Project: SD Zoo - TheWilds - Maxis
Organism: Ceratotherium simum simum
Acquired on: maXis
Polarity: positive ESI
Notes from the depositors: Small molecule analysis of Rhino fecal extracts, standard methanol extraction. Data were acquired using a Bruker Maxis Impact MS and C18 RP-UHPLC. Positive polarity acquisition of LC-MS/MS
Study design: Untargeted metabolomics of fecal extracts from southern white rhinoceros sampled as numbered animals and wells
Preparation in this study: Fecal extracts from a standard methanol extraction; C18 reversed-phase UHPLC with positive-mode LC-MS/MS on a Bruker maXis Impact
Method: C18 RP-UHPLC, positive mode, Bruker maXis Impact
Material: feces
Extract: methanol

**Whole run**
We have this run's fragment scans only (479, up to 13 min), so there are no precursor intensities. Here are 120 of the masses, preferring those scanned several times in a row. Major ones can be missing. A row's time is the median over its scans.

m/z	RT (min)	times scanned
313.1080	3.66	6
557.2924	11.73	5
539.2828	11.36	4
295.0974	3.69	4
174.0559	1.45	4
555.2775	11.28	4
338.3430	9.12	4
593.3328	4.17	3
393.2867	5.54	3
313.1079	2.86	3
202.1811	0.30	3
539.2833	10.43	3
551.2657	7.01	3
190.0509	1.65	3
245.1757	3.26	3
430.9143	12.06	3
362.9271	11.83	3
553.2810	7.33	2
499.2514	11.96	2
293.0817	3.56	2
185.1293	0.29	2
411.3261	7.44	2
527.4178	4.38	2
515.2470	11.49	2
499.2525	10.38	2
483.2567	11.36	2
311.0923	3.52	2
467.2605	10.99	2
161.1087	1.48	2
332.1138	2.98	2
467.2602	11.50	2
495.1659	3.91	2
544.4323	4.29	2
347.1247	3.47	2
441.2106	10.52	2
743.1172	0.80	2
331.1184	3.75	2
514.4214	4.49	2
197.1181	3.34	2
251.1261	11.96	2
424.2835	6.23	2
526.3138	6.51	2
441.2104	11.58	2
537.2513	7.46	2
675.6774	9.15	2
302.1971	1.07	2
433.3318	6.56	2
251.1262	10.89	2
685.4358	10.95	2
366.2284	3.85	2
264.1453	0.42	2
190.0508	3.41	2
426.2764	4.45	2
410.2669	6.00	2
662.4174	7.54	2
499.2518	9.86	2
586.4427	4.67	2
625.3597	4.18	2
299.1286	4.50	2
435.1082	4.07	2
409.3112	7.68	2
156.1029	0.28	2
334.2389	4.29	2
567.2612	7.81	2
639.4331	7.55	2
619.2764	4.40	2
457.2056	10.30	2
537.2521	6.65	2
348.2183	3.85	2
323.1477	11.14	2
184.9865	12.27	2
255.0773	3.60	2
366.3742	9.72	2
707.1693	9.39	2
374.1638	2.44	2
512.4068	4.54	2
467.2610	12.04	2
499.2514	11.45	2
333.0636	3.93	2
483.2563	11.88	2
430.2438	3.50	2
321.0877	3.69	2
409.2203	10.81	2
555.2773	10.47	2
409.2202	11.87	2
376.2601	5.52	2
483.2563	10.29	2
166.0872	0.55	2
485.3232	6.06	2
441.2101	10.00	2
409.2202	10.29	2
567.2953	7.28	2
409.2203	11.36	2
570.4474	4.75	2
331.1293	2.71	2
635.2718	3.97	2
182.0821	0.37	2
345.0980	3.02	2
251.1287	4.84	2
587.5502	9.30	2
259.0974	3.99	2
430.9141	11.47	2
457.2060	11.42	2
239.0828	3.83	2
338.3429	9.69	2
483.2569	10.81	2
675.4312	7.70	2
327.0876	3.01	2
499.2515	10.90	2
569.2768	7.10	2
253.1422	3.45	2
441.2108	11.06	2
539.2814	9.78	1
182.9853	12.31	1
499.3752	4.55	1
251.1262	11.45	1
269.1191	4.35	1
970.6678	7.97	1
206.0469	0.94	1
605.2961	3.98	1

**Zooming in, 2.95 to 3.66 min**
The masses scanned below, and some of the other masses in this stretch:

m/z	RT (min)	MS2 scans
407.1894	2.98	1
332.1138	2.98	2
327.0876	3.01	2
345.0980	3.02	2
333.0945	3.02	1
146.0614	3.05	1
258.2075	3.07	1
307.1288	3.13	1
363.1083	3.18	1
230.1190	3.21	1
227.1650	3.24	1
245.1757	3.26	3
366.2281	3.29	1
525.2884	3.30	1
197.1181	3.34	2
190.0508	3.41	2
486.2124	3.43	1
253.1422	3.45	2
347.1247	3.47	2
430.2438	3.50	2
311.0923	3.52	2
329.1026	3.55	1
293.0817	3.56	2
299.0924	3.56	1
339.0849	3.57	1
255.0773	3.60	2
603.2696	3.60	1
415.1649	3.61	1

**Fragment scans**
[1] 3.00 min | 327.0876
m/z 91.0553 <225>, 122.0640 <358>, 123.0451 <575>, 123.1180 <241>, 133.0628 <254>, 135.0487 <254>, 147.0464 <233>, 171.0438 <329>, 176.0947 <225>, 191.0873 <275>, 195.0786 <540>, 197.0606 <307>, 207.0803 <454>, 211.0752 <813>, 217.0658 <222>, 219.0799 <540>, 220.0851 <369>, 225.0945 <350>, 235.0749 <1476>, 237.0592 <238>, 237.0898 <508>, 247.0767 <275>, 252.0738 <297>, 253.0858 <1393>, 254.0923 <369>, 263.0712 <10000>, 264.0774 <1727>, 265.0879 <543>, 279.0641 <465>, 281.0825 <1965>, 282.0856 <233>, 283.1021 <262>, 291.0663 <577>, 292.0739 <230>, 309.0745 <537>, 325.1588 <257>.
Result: C18H15O6+; most likely C18H14O6 as [M+H]+. No structure assigned. This scan alone may not settle the call.
Peak formulas, by exact mass: 291.0663 C18H11O4+ loss of 2 H2O; 281.0825 C17H13O4+ loss of CH2O2; 265.0879 C17H13O3+ loss of CH2O3; 263.0712 C17H11O3+ loss of CH2O2 + H2O
Structure candidates for C18H14O6 [M+H]+, most likely first: Fluostatin B, CC1C(=O)c2cc(O)c3c(c2C(O)C1O)C(=O)c1cccc(O)c1-3 0.19; Cc1cc(C2CC(O)C(=O)O2)c2c(=O)c3c(O)cccc3oc2c1 0.03; something else 0.78

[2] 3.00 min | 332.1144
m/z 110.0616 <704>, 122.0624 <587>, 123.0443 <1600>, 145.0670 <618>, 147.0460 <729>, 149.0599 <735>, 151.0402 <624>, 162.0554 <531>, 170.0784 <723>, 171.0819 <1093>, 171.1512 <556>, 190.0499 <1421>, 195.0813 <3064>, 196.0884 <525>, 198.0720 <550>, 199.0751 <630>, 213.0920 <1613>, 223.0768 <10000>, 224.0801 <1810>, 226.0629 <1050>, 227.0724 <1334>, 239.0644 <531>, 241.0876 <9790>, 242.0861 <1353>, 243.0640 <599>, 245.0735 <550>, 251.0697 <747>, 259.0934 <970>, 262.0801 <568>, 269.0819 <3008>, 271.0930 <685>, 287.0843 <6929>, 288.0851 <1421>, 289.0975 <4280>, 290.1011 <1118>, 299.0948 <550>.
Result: Tentative composition C17H18NO6+.
Peak formulas, by exact mass: 269.0819 C16H13O4+ loss of CH5NO2; 241.0876 C15H13O3+ loss of C2H5NO3; 227.0724 C14H11O3+; 223.0768 C15H11O2+; 213.0920 C14H13O2+; 195.0813 C14H11O+; 190.0499 C10H8NO3+; 171.0819 C12H11O+; 162.0554 C9H8NO2+; 151.0402 C8H7O3+; 149.0599 C9H9O2+; 147.0460 C9H7O2+; 145.0670 C10H9O+; 110.0616 C6H8NO+

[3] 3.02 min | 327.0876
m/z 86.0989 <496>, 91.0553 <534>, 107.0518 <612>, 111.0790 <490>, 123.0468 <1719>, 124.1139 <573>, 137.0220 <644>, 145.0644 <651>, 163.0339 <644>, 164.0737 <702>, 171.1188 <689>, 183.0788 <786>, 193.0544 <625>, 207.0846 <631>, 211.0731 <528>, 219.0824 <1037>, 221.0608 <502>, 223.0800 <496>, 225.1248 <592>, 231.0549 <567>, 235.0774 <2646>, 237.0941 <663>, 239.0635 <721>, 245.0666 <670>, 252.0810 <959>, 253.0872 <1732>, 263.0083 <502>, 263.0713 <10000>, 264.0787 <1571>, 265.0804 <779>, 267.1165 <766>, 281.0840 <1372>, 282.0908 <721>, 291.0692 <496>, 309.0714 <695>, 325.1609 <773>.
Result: C18H15O6+; most likely C18H14O6 as [M+H]+. No structure assigned.
Peak formulas, by exact mass: 291.0692 C18H11O4+ loss of 2 H2O; 281.0840 C17H13O4+ loss of CH2O2; 263.0713 C17H11O3+ loss of CH2O2 + H2O; 253.0872 C16H13O3+ loss of C2H2O3; 237.0941 C16H13O2+ loss of C2H2O4; 235.0774 C16H11O2+ loss of C2H4O4; 221.0608 C15H9O2+; 219.0824 C16H11O+; 91.0553 C7H7+

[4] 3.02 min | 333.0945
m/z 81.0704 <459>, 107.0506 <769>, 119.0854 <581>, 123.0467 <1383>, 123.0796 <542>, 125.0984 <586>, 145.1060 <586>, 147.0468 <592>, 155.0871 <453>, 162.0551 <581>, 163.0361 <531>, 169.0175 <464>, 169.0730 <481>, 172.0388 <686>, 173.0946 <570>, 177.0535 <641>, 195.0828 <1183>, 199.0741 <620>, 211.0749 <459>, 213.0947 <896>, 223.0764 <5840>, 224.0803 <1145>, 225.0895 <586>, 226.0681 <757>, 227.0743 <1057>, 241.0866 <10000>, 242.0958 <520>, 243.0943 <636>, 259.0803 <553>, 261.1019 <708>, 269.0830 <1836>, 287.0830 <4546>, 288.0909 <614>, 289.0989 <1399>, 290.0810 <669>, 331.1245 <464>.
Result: Reads as metal adduct ion.

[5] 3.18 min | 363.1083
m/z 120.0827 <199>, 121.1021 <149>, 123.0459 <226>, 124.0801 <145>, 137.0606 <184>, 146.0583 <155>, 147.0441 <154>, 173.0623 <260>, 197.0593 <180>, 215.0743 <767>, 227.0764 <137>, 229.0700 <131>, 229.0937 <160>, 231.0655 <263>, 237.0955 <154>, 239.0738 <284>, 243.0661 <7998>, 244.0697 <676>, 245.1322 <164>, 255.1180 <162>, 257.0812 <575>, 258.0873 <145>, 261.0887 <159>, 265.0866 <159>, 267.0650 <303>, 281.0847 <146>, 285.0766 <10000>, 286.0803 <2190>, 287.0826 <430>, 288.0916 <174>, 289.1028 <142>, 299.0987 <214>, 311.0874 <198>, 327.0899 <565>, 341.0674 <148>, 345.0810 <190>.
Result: C18H19O8+; most likely C18H18O8 as [M+H]+. No structure assigned.
Peak formulas, by exact mass: 327.0899 C18H15O6+ loss of 2 H2O; 285.0766 C16H13O5+ loss of C2H6O3; 257.0812 C15H13O4+; 243.0661 C14H11O4+

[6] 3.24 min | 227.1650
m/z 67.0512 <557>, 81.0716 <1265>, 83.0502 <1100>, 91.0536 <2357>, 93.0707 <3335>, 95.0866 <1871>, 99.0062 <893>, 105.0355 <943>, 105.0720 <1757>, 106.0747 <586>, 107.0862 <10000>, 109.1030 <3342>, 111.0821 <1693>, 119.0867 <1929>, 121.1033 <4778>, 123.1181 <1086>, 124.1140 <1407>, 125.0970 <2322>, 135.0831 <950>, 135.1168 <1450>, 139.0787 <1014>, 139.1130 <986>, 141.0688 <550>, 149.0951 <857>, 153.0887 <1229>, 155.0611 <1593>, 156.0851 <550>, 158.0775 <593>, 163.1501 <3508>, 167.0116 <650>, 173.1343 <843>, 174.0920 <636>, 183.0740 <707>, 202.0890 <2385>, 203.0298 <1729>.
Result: C13H23O3+; most likely C13H22O3 as [M+H]+. No structure assigned.
Peak formulas, by exact mass: 173.1343 C13H17+ loss of 3 H2O; 163.1501 C12H19+ loss of CH2O2 + H2O; 139.1130 C9H15O+ loss of C4H8O2; 135.1168 C10H15+ loss of C3H8O3; 125.0970 C8H13O+; 123.1181 C9H15+; 121.1033 C9H13+; 119.0867 C9H11+; 111.0821 C7H11O+; 109.1030 C8H13+; 107.0862 C8H11+; 105.0720 C8H9+; 105.0355 C7H5O+; 95.0866 C7H11+; 93.0707 C7H9+; 83.0502 C5H7O+; 81.0716 C6H9+

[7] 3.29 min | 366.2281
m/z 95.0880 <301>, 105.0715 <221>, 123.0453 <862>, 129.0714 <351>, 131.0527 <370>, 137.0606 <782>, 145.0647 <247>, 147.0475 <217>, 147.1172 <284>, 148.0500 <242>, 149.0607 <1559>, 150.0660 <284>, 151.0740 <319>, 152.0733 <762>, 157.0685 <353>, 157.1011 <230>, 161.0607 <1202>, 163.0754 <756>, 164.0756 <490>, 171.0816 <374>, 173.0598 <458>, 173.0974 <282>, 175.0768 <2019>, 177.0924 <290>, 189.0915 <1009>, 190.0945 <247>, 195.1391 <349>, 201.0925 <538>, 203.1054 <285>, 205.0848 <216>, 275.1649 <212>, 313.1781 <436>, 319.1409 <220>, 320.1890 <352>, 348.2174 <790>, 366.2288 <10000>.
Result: C20H32NO5+; most likely C20H31NO5 as [M+H]+. No structure assigned.
Peak formulas, by exact mass: 366.2288 C20H32NO5+ precursor; 348.2174 C20H30NO4+ loss of H2O; 320.1890 C18H26NO4+ loss of C2H6O; 275.1649 C17H23O3+ loss of C3H9NO2; 201.0925 C13H13O2+; 195.1391 C12H19O2+; 189.0915 C12H13O2+; 177.0924 C11H13O2+; 175.0768 C11H11O2+; 173.0974 C12H13O+; 173.0598 C11H9O2+; 171.0816 C12H11O+; 163.0754 C10H11O2+; 161.0607 C10H9O2+; 149.0607 C9H9O2+; 147.1172 C11H15+; 145.0647 C10H9O+; 137.0606 C8H9O2+; 129.0714 C10H9+; 105.0715 C8H9+

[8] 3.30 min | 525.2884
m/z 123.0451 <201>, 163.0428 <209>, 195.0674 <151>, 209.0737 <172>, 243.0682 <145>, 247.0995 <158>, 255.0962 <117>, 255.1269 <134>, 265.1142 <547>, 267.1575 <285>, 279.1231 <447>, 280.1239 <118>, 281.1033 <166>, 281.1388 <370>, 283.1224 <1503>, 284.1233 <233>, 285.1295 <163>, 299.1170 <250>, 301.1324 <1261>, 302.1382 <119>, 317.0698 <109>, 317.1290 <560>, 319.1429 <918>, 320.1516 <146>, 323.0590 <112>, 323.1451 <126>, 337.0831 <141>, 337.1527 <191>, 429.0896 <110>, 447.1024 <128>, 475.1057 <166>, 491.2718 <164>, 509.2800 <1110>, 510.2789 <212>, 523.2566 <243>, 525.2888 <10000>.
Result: Tentative composition C22H46NaO12+. Another ion of the same compound would help confirm this.

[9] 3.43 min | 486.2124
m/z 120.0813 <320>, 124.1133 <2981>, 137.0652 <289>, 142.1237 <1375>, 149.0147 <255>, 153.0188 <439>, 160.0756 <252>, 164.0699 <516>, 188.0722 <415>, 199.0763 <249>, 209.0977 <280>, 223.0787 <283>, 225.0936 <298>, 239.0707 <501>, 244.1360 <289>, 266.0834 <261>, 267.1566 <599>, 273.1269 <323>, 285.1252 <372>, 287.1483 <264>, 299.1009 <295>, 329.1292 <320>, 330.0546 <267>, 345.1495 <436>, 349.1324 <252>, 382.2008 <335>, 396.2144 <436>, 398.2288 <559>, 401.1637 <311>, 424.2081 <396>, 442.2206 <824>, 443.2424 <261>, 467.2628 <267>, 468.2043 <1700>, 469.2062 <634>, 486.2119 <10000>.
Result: Losses from the precursor: H2O to 468.2043. By mass alone: 124.1133 C8H14N+, 120.0813 C8H10N+.

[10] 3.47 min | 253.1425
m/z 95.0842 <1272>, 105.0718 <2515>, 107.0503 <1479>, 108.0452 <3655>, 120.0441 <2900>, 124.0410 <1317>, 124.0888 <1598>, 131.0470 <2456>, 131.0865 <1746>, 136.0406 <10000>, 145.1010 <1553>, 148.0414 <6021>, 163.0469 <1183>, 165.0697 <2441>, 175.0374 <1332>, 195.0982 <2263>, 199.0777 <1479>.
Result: By mass alone: 131.0865 C10H11+.

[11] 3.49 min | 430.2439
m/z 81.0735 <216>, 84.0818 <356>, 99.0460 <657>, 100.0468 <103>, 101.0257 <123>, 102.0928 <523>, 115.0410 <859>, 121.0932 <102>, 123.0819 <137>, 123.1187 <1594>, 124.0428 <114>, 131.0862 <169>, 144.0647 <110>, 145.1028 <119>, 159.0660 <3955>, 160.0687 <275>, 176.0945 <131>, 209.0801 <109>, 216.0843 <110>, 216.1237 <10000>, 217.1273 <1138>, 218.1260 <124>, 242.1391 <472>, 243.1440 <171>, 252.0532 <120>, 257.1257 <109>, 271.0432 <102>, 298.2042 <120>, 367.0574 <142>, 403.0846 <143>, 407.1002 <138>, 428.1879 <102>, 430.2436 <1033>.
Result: [M+H]+ of C21H35NO8, probably COC(=O)CCC(=O)OCCN1C(C)(C)CC(OC(=O)CCC(=O)OC)CC1(C)C. Class: Carboxylic acids and derivatives.
Peak formulas, by exact mass: 430.2436 C21H36NO8+ precursor; 242.1391 C12H20NO4+; 216.1237 C10H18NO4+; 159.0660 C7H11O4+ (*CCOC(=O)CCC(=O)OC); 123.1187 C9H15+; 115.0410 C5H7O3+ (*C(=O)CCC(=O)OC); 102.0928 C5H12NO+; 99.0460 C5H7O2+
Structure candidates for C21H35NO8 [M+H]+, most likely first: COC(=O)CCC(=O)OCCN1C(C)(C)CC(OC(=O)CCC(=O)OC)CC1(C)C 0.78; something else 0.22

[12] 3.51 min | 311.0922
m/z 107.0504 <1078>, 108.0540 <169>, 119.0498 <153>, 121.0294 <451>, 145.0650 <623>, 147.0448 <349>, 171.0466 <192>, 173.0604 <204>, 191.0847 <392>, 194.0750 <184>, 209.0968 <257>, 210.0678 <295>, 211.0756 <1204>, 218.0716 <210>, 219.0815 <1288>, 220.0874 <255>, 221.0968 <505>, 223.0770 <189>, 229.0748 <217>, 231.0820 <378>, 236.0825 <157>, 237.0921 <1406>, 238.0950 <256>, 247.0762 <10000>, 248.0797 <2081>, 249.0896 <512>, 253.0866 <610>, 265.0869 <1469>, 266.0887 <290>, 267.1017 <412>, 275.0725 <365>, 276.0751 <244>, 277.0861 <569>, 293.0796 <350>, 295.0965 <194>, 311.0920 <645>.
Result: C18H15O5+; most likely C18H14O5 as [M+H]+. No structure assigned.
Peak formulas, by exact mass: 311.0920 C18H15O5+ precursor; 267.1017 C17H15O3+ loss of CO2; 265.0869 C17H13O3+ loss of CH2O2; 253.0866 C16H13O3+ loss of C2H2O2; 247.0762 C17H11O2+ loss of CH2O2 + H2O; 237.0921 C16H13O2+ loss of C2H2O3; 221.0968 C16H13O+ loss of C2H2O4; 219.0815 C16H11O+ loss of C2H4O4; 211.0756 C14H11O2+; 145.0650 C10H9O+; 121.0294 C7H5O2+; 107.0504 C7H7O+

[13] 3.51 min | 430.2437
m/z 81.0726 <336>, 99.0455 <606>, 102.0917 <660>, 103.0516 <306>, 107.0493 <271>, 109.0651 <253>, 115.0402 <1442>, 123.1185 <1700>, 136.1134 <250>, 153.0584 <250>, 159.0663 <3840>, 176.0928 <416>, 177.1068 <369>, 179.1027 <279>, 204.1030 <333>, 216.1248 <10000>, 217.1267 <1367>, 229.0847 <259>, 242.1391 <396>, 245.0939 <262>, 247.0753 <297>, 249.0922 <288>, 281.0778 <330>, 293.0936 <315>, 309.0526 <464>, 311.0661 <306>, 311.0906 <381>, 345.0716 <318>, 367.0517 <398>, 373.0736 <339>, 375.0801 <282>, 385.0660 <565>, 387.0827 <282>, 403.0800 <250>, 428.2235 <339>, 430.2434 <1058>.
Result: [M+H]+ of C21H35NO8, probably COC(=O)CCC(=O)OCCN1C(C)(C)CC(OC(=O)CCC(=O)OC)CC1(C)C.
Peak formulas, by exact mass: 430.2434 C21H36NO8+ precursor; 216.1248 C10H18NO4+; 176.0928 C7H14NO4+; 159.0663 C7H11O4+ (*CCOC(=O)CCC(=O)OC); 123.1185 C9H15+; 115.0402 C5H7O3+ (*C(=O)CCC(=O)OC); 102.0917 C5H12NO+; 99.0455 C5H7O2+
Structure candidates for C21H35NO8 [M+H]+, most likely first: COC(=O)CCC(=O)OCCN1C(C)(C)CC(OC(=O)CCC(=O)OC)CC1(C)C 0.75; something else 0.25

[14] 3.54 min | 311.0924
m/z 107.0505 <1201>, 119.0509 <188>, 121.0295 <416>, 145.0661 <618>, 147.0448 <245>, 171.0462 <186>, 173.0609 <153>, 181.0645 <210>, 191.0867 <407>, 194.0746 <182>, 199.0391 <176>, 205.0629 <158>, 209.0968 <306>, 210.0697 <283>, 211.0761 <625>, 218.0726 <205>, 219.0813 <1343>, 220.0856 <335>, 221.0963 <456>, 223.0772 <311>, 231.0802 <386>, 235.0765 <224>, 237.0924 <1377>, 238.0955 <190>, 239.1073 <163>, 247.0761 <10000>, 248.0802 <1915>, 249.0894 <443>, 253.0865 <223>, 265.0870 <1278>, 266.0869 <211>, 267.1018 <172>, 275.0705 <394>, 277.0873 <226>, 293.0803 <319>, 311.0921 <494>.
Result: C18H15O5+; most likely C18H14O5 as [M+H]+. No structure assigned.
Peak formulas, by exact mass: 311.0921 C18H15O5+ precursor; 265.0870 C17H13O3+ loss of CH2O2; 247.0761 C17H11O2+ loss of CH2O2 + H2O; 237.0924 C16H13O2+ loss of C2H2O3; 221.0963 C16H13O+ loss of C2H2O4; 219.0813 C16H11O+ loss of C2H4O4; 211.0761 C14H11O2+; 191.0867 C15H11+; 145.0661 C10H9O+; 121.0295 C7H5O2+; 107.0505 C7H7O+

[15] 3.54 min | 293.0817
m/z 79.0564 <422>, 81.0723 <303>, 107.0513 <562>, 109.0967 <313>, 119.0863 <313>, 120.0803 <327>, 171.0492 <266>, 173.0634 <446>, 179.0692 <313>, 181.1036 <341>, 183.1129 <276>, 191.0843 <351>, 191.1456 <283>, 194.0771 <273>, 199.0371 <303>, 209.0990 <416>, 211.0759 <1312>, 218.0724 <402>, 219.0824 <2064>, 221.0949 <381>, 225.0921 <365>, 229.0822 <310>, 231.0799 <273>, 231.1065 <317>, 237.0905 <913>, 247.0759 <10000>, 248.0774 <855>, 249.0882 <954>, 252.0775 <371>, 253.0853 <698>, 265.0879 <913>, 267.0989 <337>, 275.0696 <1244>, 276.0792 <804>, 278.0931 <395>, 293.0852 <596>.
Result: Comes out with scan 12, and together they fit one molecule, C18H14O5, as [M+H]+ there and [M+H-H2O]+ here. So this ion is probably C18H13O4+.
Peak formulas, by exact mass: 293.0852 C18H13O4+ precursor; 265.0879 C17H13O3+ loss of CO; 247.0759 C17H11O2+ loss of CH2O2; 219.0824 C16H11O+ loss of C2H2O3; 211.0759 C14H11O2+ loss of C4H2O2; 209.0990 C15H13O+ loss of C3O3; 107.0513 C7H7O+
Structure candidates for C18H12O4 [M+H]+, most likely first: 2,3-bis(4-hydroxyphenyl)cyclohexa-2,5-diene-1,4-dione, O=C1C=CC(=O)C(c2ccc(O)cc2)=C1c1ccc(O)cc1 0.06; 4,5,9-trihydroxy-2-methylbenzo[b]fluoren-10-one, Cc1cc(O)c2c(c1)C=C1C(=O)c3c(O)cccc3C(O)=C12 0.04; something else 0.90

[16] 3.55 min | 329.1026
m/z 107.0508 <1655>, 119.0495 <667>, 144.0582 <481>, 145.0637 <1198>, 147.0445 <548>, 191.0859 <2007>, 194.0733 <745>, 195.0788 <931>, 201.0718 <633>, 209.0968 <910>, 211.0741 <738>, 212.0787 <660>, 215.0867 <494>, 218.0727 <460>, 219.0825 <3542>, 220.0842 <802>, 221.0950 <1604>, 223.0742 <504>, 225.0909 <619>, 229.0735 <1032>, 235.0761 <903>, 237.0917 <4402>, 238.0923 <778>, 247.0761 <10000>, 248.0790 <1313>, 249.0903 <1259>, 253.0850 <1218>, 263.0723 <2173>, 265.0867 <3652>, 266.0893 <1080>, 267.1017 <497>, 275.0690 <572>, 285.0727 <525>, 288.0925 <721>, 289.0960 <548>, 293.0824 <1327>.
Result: C18H17O6+; most likely C18H16O6 as [M+H]+. No structure assigned.
Peak formulas, by exact mass: 293.0824 C18H13O4+ loss of 2 H2O; 267.1017 C17H15O3+ loss of CH2O3; 265.0867 C17H13O3+ loss of CH2O2 + H2O; 263.0723 C17H11O3+; 247.0761 C17H11O2+; 237.0917 C16H13O2+ loss of C2H4O4; 235.0761 C16H11O2+ loss of C2H6O4; 229.0735 C10H13O6+; 219.0825 C16H11O+; 215.0867 C17H11+; 209.0968 C15H13O+; 201.0718 C16H9+; 191.0859 C15H11+; 147.0445 C9H7O2+; 119.0495 C8H7O+; 107.0508 C7H7O+

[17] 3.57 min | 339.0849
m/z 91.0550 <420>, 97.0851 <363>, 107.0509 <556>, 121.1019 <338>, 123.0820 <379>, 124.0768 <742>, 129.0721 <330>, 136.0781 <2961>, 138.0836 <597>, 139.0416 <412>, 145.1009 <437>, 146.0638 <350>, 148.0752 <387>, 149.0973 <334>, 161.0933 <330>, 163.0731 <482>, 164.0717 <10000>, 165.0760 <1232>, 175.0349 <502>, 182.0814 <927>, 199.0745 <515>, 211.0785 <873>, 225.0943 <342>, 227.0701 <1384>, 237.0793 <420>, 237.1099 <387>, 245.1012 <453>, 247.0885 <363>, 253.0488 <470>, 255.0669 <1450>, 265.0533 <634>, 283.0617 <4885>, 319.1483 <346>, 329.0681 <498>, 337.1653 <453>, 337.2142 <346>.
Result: The ion is C17H16NaO6+. Another ion of the same compound would help confirm this. Some main peaks are unassigned, so the spectrum may be mixed.

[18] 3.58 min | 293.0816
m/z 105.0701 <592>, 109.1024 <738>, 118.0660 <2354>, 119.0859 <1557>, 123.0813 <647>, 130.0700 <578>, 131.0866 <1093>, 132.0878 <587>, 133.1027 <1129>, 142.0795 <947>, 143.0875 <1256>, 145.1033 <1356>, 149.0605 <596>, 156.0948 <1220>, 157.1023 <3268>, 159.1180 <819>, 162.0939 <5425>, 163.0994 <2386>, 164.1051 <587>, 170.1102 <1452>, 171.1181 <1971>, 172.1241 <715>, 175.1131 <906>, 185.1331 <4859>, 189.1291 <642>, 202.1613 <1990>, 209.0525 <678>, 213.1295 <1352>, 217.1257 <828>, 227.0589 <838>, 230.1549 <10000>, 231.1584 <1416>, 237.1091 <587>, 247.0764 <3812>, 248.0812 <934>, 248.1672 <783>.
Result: Comes out with scan 12, and together they fit one molecule, C18H14O5, as [M+H]+ there and [M+H-H2O]+ here. That would make the ion C18H13O4+.

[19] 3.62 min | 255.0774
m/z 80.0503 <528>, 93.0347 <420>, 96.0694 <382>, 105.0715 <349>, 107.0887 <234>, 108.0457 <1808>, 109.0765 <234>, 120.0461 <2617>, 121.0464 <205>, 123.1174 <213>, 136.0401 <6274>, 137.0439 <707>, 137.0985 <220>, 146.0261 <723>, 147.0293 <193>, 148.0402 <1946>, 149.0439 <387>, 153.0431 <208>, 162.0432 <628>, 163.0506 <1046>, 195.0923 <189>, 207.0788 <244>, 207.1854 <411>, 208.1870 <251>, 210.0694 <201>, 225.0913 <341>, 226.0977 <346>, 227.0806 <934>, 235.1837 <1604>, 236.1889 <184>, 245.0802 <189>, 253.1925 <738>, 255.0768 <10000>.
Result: C14H11N2O3+; most likely C14H10N2O3 as [M+H]+. No structure assigned. Class: Diazanaphthalenes.
Peak formulas, by exact mass: 255.0768 C14H11N2O3+ precursor; 163.0506 C8H7N2O2+ loss of C6H4O; 148.0402 C8H6NO2+; 136.0401 C7H6NO2+; 120.0461 C7H6NO+; 108.0457 C6H6NO+; 93.0347 C6H5O+; 80.0503 C5H6N+
Structure candidates for C14H10N2O3 [M+H]+, most likely first: O=c1c2cc(O)ccc2ncn1-c1ccc(O)cc1 (in silico) 0.07; 7-hydroxy-3-(4-hydroxyphenyl)quinazolin-4-one, O=c1c2ccc(O)cc2ncn1-c1ccc(O)cc1 0.04; something else 0.89

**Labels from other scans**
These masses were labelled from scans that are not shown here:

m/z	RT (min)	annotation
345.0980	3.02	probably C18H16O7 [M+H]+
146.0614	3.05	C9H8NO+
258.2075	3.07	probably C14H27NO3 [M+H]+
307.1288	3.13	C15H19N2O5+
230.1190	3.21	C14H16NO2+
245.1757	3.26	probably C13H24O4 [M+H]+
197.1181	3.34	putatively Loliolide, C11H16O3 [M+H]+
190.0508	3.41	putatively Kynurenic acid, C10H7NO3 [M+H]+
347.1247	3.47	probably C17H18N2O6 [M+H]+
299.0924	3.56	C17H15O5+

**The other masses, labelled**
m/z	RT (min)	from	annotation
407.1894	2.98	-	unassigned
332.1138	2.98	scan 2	tentatively C17H18NO6+
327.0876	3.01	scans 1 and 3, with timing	probably [M+H-H2O]+ of the molecule that gives 345.0980 (C18H16O7)
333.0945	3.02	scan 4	probably a metal adduct ion
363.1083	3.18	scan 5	probably C18H18O8 [M+H]+
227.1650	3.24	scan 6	probably C13H22O3 [M+H]+
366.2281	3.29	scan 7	probably C20H31NO5 [M+H]+
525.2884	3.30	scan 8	tentatively C22H46NaO12+
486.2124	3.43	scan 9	unassigned
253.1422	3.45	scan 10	unassigned
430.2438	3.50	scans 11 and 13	likely COC(=O)CCC(=O)OCCN1C(C)(C)CC(OC(=O)CCC(=O)OC)CC1(C)C, C21H35NO8 [M+H]+, usually a lab contaminant
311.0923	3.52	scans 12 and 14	probably C18H14O5 [M+H]+
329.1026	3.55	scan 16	probably C18H16O6 [M+H]+
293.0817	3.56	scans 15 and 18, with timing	probably [M+H-2H2O]+ of the molecule that gives 329.1026 (C18H16O6)
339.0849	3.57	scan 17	probably C17H16NaO6+ (the spectrum may be mixed)
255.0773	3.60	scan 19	probably C14H10N2O3 [M+H]+
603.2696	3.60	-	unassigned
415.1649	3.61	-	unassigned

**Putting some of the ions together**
- At 3.02 min, 2 masses probably come from one molecule, C18H16O7: 345.0980 [M+H]+ and 327.0876 [M+H-H2O]+.
- At 3.55 min, 2 masses probably come from one molecule, C18H16O6: 329.1026 [M+H]+ and 293.0817 [M+H-2H2O]+.